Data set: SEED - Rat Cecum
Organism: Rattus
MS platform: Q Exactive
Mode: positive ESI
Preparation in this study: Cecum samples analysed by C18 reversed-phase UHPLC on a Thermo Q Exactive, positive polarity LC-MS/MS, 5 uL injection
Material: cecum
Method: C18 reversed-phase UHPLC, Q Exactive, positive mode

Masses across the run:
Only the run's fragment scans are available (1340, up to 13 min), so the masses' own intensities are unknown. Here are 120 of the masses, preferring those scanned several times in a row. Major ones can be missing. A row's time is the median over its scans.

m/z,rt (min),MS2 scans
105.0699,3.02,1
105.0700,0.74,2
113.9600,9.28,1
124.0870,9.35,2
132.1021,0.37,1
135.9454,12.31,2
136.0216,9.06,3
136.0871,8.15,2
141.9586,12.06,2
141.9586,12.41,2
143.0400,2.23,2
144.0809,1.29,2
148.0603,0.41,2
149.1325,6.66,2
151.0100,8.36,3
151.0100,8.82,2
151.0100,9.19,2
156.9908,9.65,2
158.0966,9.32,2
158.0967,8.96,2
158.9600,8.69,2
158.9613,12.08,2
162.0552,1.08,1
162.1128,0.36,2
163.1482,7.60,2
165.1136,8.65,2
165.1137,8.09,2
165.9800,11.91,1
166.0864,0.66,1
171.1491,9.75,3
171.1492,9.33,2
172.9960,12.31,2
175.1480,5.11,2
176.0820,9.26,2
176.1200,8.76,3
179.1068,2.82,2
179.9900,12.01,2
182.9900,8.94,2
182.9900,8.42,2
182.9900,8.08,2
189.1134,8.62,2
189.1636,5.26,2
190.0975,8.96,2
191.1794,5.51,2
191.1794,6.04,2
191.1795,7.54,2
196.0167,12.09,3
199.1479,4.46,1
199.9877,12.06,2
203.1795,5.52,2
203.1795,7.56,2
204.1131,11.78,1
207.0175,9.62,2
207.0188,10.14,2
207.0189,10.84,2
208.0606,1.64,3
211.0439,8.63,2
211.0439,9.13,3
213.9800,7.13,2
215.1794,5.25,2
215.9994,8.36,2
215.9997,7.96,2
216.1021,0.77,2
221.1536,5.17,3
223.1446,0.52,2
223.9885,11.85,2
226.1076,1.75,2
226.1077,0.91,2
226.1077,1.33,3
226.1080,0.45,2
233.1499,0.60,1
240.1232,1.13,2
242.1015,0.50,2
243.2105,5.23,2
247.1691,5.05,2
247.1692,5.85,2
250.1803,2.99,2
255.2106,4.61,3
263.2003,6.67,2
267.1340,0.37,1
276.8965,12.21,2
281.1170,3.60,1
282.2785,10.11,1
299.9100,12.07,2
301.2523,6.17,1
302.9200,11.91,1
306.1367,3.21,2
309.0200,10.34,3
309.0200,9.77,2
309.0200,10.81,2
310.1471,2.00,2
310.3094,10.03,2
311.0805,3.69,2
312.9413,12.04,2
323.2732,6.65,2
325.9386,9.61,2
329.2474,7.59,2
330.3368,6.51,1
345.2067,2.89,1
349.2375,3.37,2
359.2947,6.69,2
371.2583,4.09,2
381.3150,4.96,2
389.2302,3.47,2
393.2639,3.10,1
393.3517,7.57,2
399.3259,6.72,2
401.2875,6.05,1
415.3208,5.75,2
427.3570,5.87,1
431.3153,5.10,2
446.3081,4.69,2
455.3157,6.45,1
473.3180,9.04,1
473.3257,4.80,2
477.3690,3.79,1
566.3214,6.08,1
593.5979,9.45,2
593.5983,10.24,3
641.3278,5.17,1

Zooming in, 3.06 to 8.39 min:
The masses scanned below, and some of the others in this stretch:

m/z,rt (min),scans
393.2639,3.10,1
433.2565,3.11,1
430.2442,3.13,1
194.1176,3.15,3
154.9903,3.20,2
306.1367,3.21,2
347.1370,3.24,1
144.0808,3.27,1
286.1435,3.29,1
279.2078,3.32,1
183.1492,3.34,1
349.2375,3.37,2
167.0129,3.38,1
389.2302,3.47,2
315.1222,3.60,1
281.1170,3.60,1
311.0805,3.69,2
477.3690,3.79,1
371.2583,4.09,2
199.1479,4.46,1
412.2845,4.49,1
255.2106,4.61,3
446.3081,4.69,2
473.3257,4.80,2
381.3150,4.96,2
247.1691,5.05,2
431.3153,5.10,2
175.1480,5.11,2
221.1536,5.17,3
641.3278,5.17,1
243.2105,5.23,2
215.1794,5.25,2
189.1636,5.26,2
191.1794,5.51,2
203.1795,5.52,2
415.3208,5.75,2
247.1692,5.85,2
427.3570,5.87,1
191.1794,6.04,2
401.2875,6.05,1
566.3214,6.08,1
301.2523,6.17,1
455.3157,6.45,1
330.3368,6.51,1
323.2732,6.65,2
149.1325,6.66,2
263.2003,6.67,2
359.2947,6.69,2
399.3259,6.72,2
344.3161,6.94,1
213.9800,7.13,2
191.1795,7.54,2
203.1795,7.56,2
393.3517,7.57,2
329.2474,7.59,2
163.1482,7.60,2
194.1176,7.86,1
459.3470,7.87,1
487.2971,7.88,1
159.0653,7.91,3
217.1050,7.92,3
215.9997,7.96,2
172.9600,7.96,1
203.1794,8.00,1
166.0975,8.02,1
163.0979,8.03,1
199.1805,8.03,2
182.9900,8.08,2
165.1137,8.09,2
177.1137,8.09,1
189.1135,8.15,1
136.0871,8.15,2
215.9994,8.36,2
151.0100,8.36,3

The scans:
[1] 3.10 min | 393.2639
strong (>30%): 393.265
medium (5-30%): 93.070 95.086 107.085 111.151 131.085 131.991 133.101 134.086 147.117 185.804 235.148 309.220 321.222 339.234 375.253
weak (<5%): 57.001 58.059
Best ion formula, uncertain: C23H37O5+.
Fragment ions: 393.265 C23H37O5+ precursor; 375.253 C23H35O4+; 321.222 C23H29O+; 147.117 C11H15+; 133.101 C10H13+; 131.085 C10H11+; 107.085 C8H11+; 95.086 C7H11+; 93.070 C7H9+
Possible structures for C23H36O5 [M+H]+ (probability): 0.11 CC12CCC(O)CC1(O)CCC1C2CCC2(C)C(C3COC(=O)C3)CCC12O; 0.08 O=C1CCC(C2(CCCCC(O)CCCCC3(C4CCC(=O)O4)CC3)CC2)O1; 0.81 something else

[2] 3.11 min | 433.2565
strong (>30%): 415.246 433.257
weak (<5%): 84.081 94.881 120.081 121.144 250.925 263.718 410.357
Ion formula C23H38NaO6+; adduct and structure open. This scan alone may not settle the call.
Fragment ions: 433.257 C23H38NaO6+ precursor; 415.246 C23H36NaO5+

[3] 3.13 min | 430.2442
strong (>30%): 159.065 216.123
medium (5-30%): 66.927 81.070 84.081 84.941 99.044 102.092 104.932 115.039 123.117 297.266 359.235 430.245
[M+H]+ of C21H35NO8, probably COC(=O)CCC(=O)OCCN1C(C)(C)CC(OC(=O)CCC(=O)OC)CC1(C)C.
Fragment ions: 430.245 C21H36NO8+ precursor; 216.123 C10H18NO4+; 159.065 C7H11O4+ (piece *CCOC(=O)CCC(=O)OC); 123.117 C9H15+; 115.039 C5H7O3+ (piece *C(=O)CCC(=O)OC); 102.092 C5H12NO+; 99.044 C5H7O2+; 84.081 C5H10N+ tetrahydropyridinium (piperidine type); 81.070 C6H9+
Possible structures for C21H35NO8 [M+H]+ (probability): 0.76 COC(=O)CCC(=O)OCCN1C(C)(C)CC(OC(=O)CCC(=O)OC)CC1(C)C; 0.24 something else

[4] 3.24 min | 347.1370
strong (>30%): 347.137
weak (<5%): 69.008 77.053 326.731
Ion formula C19H20N2NaO3+; adduct and structure open. This ion alone may not settle the call.

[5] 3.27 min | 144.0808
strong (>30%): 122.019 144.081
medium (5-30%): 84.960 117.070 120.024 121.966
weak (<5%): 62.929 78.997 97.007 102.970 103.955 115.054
Ion formula C10H10N+; adduct and structure open. May be an in-source fragment.

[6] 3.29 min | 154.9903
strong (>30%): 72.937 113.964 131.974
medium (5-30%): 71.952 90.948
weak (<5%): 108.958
Reads as inorganic or metal-containing ion.

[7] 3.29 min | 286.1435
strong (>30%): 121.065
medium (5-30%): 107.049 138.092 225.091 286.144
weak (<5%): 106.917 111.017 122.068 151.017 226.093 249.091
[M+H]+ of C17H19NO3, probably 3-(4-hydroxyphenyl)-N-[2-(4-hydroxyphenyl)ethyl]propanamide, O=C(CCc1ccc(O)cc1)NCCc1ccc(O)cc1.
Fragment ions: 286.144 C17H20NO3+ precursor; 225.091 C15H13O2+; 138.092 C8H12NO+ (piece *NCCc1ccc(O)cc1); 121.065 C8H9O+ (piece *CCc1ccc(O)cc1); 107.049 C7H7O+ hydroxybenzyl
Possible structures for C17H19NO3 [M+H]+ (probability): 0.72 3-(4-hydroxyphenyl)-N-[2-(4-hydroxyphenyl)ethyl]propanamide, O=C(CCc1ccc(O)cc1)NCCc1ccc(O)cc1; 0.28 something else

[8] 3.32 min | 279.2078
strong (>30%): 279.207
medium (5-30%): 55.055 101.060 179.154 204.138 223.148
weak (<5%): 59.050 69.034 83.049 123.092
Best ion formula, uncertain: C16H27N2O2+. This scan alone may not settle the call.
Fragment ions: 279.207 C16H27N2O2+ precursor; 204.138 C13H18NO+; 179.154 C11H19N2+; 123.092 C7H11N2+; 101.060 C5H9O2+; 83.049 C5H7O+; 69.034 C4H5O+; 59.050 C3H7O+; 55.055 C4H7+

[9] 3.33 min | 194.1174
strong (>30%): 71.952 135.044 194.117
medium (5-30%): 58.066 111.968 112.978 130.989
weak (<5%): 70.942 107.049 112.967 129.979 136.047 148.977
Ion C11H16NO2+, likely [M]+ of C11H16NO2; structure open.
Fragment ions: 194.117 C11H16NO2+ precursor; 135.044 C8H7O2+; 58.066 C3H8N+
Possible structures for C11H16NO2 [M]+ (probability): 0.48 (4-carboxyphenyl)methyl-trimethylazanium, C[N+](C)(C)Cc1ccc(C(=O)O)cc1; 0.03 (3-carboxyphenyl)methyl-trimethylazanium, C[N+](C)(C)Cc1cccc(C(=O)O)c1; 0.49 something else

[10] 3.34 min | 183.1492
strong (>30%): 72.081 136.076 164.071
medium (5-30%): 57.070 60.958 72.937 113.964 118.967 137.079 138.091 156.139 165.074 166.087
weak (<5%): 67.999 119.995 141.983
Ion formula C10H19N2O+; adduct and structure open. Some main peaks are unassigned, so the spectrum may be mixed.

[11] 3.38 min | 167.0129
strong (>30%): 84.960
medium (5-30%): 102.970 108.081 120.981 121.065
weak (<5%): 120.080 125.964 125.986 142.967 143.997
Reads as inorganic or metal-containing ion.

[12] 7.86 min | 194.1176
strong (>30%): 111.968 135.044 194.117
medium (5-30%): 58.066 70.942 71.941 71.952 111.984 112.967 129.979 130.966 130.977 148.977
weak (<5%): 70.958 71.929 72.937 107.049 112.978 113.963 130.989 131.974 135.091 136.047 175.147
Ion C11H16NO2+, likely [M]+ of C11H16NO2; structure open.

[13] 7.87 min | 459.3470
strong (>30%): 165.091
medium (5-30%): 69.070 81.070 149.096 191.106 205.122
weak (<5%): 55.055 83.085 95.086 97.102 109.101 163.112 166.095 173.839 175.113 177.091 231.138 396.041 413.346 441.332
Ion C29H47O4+, likely [M+H]+ of C29H46O4; structure open.
Fragment ions: 205.122 C13H17O2+; 191.106 C12H15O2+; 177.091 C11H13O2+; 165.091 C10H13O2+; 163.112 C11H15O+; 149.096 C10H13O+; 109.101 C8H13+; 97.102 C7H13+; 95.086 C7H11+; 81.070 C6H9+; 69.070 C5H9+
Possible structures for C29H46O4 [M+H]+ (probability): 0.09 CC(=CCCC(C)CCCC(C)CCCC1(C)CCc2c(C)c(O)c(C)c(C)c2O1)C(=O)O (in silico); 0.07 Cc1c(C)c2c(c(C=O)c1O)CCC(C)(C(=O)CCC(C)CCCC(C)CCCC(C)C)O2; 0.04 Cc1c(C)c2c(c(C)c1OCCCCC(=O)O)CCC(C)(C=CCC(C)CCCC(C)C)O2; 0.80 something else

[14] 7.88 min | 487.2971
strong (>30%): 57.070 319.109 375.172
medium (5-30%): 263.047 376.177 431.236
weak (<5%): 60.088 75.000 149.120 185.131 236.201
Tentatively CC(C)(C)c1cc2c(c(C(C)(C)C)c1)OP(=O)(O)Oc1c(cc(C(C)(C)C)cc1C(C)(C)C)C2 (C29H43O4P, [M+H]+).
Fragment ions: 431.236 C25H36O4P+; 375.172 C21H28O4P+; 319.109 C17H20O4P+; 263.047 C13H12O4P+; 57.070 C4H9+
Possible structures for C29H43O4P [M+H]+ (probability): 0.53 CC(C)(C)c1cc2c(c(C(C)(C)C)c1)OP(=O)(O)Oc1c(cc(C(C)(C)C)cc1C(C)(C)C)C2; 0.04 CC(C)(C)c1ccc2c(C(C)(C)C)c1Cc1c(C(C)(C)C)ccc(c1C(C)(C)C)OP(=O)(O)O2; 0.04 COP1(=O)Oc2c(cc(C(C)(C)C)cc2C(C)(C)C)-c2cc(C(C)(C)C)cc(C(C)(C)C)c2O1; 0.04 CC(C)(C)c1cc2c(c(C(C)(C)C)c1)Cc1c(cc(C(C)(C)C)cc1C(C)(C)C)OP(=O)(O)O2; 0.35 something else

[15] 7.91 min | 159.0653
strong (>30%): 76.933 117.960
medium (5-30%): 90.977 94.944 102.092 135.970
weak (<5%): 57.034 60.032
Reads as inorganic or metal-containing ion.

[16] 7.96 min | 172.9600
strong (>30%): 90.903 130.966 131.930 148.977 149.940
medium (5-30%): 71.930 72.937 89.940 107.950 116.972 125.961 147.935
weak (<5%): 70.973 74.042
Reads as inorganic or metal-containing ion.

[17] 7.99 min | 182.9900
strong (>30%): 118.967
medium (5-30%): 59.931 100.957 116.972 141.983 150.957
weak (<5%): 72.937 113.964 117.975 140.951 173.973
Reads as inorganic or metal-containing ion.

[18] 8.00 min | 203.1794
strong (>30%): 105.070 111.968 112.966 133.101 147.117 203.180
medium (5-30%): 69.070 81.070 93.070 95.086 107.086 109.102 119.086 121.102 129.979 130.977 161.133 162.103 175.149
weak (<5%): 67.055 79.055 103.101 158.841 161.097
Ion formula C15H23+; adduct and structure open.
Fragment ions: 203.180 C15H23+ precursor; 175.149 C13H19+; 161.133 C12H17+; 147.117 C11H15+; 133.101 C10H13+; 121.102 C9H13+; 119.086 C9H11+; 109.102 C8H13+; 107.086 C8H11+; 105.070 C8H9+; 95.086 C7H11+; 93.070 C7H9+; 81.070 C6H9+; 79.055 C6H7+; 69.070 C5H9+; 67.055 C5H7+

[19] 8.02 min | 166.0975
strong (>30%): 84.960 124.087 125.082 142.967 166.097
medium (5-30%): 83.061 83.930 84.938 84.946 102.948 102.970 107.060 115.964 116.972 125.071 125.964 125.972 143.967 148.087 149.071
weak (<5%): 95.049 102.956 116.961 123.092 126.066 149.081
Ion C8H12N3O+, likely [M+H]+ of C8H11N3O; structure open.

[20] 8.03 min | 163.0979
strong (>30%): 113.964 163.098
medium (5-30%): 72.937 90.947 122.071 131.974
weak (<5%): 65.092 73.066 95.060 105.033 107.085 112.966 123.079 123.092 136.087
Best ion formula, uncertain: C8H11N4+. This spectrum alone may not be enough to confirm it.

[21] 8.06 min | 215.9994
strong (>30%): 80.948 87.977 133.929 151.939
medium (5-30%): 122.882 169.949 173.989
Reads as inorganic or metal-containing ion.

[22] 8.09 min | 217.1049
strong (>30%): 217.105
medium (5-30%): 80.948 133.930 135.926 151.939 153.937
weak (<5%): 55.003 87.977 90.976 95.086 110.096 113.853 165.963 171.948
Reads as inorganic or metal-containing ion.

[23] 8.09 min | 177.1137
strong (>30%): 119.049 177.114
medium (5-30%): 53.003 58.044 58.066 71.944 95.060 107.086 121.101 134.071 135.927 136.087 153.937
Best ion formula, uncertain: C9H13N4+. This ion alone may not settle the call.

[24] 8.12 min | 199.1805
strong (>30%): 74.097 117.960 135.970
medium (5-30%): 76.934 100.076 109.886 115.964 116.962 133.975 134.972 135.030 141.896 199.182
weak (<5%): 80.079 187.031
Ion C11H23N2O+, likely [M+H]+ of C11H22N2O; structure open. Some main peaks are unassigned, so the spectrum may be mixed.

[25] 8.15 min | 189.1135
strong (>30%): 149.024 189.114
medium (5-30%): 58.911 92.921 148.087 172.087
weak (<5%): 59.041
Ion formula C10H13N4+; adduct and structure open.

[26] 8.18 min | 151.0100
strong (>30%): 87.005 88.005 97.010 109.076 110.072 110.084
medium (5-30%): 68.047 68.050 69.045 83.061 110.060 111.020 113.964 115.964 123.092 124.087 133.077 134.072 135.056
No formula scored well. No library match.

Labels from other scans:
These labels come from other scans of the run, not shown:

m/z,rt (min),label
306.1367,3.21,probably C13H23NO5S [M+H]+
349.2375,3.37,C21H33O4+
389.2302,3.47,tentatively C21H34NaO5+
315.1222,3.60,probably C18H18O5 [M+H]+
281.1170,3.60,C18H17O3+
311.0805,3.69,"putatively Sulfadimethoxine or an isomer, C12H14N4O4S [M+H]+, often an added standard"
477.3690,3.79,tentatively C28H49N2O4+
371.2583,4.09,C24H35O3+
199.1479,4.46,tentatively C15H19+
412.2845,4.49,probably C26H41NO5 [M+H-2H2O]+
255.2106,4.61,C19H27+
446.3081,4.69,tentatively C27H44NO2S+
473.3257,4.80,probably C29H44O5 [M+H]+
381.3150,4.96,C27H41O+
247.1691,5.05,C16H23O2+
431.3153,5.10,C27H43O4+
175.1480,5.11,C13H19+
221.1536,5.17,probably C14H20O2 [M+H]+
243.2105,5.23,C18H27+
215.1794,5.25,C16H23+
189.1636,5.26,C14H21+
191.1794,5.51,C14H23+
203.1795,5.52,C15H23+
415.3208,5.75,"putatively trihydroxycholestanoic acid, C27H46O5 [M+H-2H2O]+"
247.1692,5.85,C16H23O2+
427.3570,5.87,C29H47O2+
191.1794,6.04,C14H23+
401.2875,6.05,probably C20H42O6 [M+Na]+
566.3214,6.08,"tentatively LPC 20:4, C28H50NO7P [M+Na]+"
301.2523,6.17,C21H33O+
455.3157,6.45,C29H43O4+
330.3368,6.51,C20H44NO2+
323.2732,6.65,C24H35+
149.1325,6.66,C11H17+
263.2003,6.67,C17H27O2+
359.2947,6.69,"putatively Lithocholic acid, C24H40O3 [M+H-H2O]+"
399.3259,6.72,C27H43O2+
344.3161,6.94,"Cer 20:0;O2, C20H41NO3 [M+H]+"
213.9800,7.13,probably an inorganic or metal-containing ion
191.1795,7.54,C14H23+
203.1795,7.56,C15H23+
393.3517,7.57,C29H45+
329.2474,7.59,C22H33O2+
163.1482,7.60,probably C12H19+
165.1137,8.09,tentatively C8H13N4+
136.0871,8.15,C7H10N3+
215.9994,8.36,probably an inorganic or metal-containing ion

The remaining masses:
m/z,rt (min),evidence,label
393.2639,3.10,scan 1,tentatively C23H37O5+
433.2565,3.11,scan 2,probably C23H38NaO6+
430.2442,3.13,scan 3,"likely COC(=O)CCC(=O)OCCN1C(C)(C)CC(OC(=O)CCC(=O)OC)CC1(C)C, C21H35NO8 [M+H]+, usually a lab contaminant"
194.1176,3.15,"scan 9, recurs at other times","probably C11H16NO2 [M]+ (perhaps background, or a peak's tail)"
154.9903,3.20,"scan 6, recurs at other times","probably an inorganic or metal-containing ion (perhaps background, or a peak's tail)"
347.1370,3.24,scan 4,probably C19H20N2NaO3+
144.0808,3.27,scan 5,probably C10H10N+
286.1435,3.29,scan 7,"likely 3-(4-hydroxyphenyl)-N-[2-(4-hydroxyphenyl)ethyl]propanamide, C17H19NO3 [M+H]+"
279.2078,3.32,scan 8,tentatively C16H27N2O2+
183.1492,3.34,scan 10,probably C10H19N2O+ (the spectrum may be mixed)
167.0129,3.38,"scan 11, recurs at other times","probably an inorganic or metal-containing ion (perhaps background, or a peak's tail)"
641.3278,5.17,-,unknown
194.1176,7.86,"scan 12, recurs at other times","probably C11H16NO2 [M]+ (perhaps background, or a peak's tail)"
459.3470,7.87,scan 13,probably C29H46O4 [M+H]+
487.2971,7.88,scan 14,"tentatively CC(C)(C)c1cc2c(c(C(C)(C)C)c1)OP(=O)(O)Oc1c(cc(C(C)(C)C)cc1C(C)(C)C)C2, C29H43O4P [M+H]+, usually a lab contaminant"
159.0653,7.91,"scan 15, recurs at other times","probably an inorganic or metal-containing ion (perhaps background, or a peak's tail)"
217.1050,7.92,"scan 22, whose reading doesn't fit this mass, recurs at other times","unknown (perhaps background, or a peak's tail)"
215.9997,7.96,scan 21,probably an inorganic or metal-containing ion
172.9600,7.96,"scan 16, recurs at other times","probably an inorganic or metal-containing ion (perhaps background, or a peak's tail)"
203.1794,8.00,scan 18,C15H23+
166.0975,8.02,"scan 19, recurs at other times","probably C8H11N3O [M+H]+ (perhaps background, or a peak's tail)"
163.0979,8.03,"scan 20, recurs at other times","tentatively C8H11N4+ (perhaps background, or a peak's tail)"
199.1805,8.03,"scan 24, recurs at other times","probably C11H22N2O [M+H]+ (the spectrum may be mixed) (perhaps background, or a peak's tail)"
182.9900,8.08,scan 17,probably an inorganic or metal-containing ion
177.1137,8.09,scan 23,tentatively C9H13N4+
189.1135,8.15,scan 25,probably C10H13N4+
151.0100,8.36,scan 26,unknown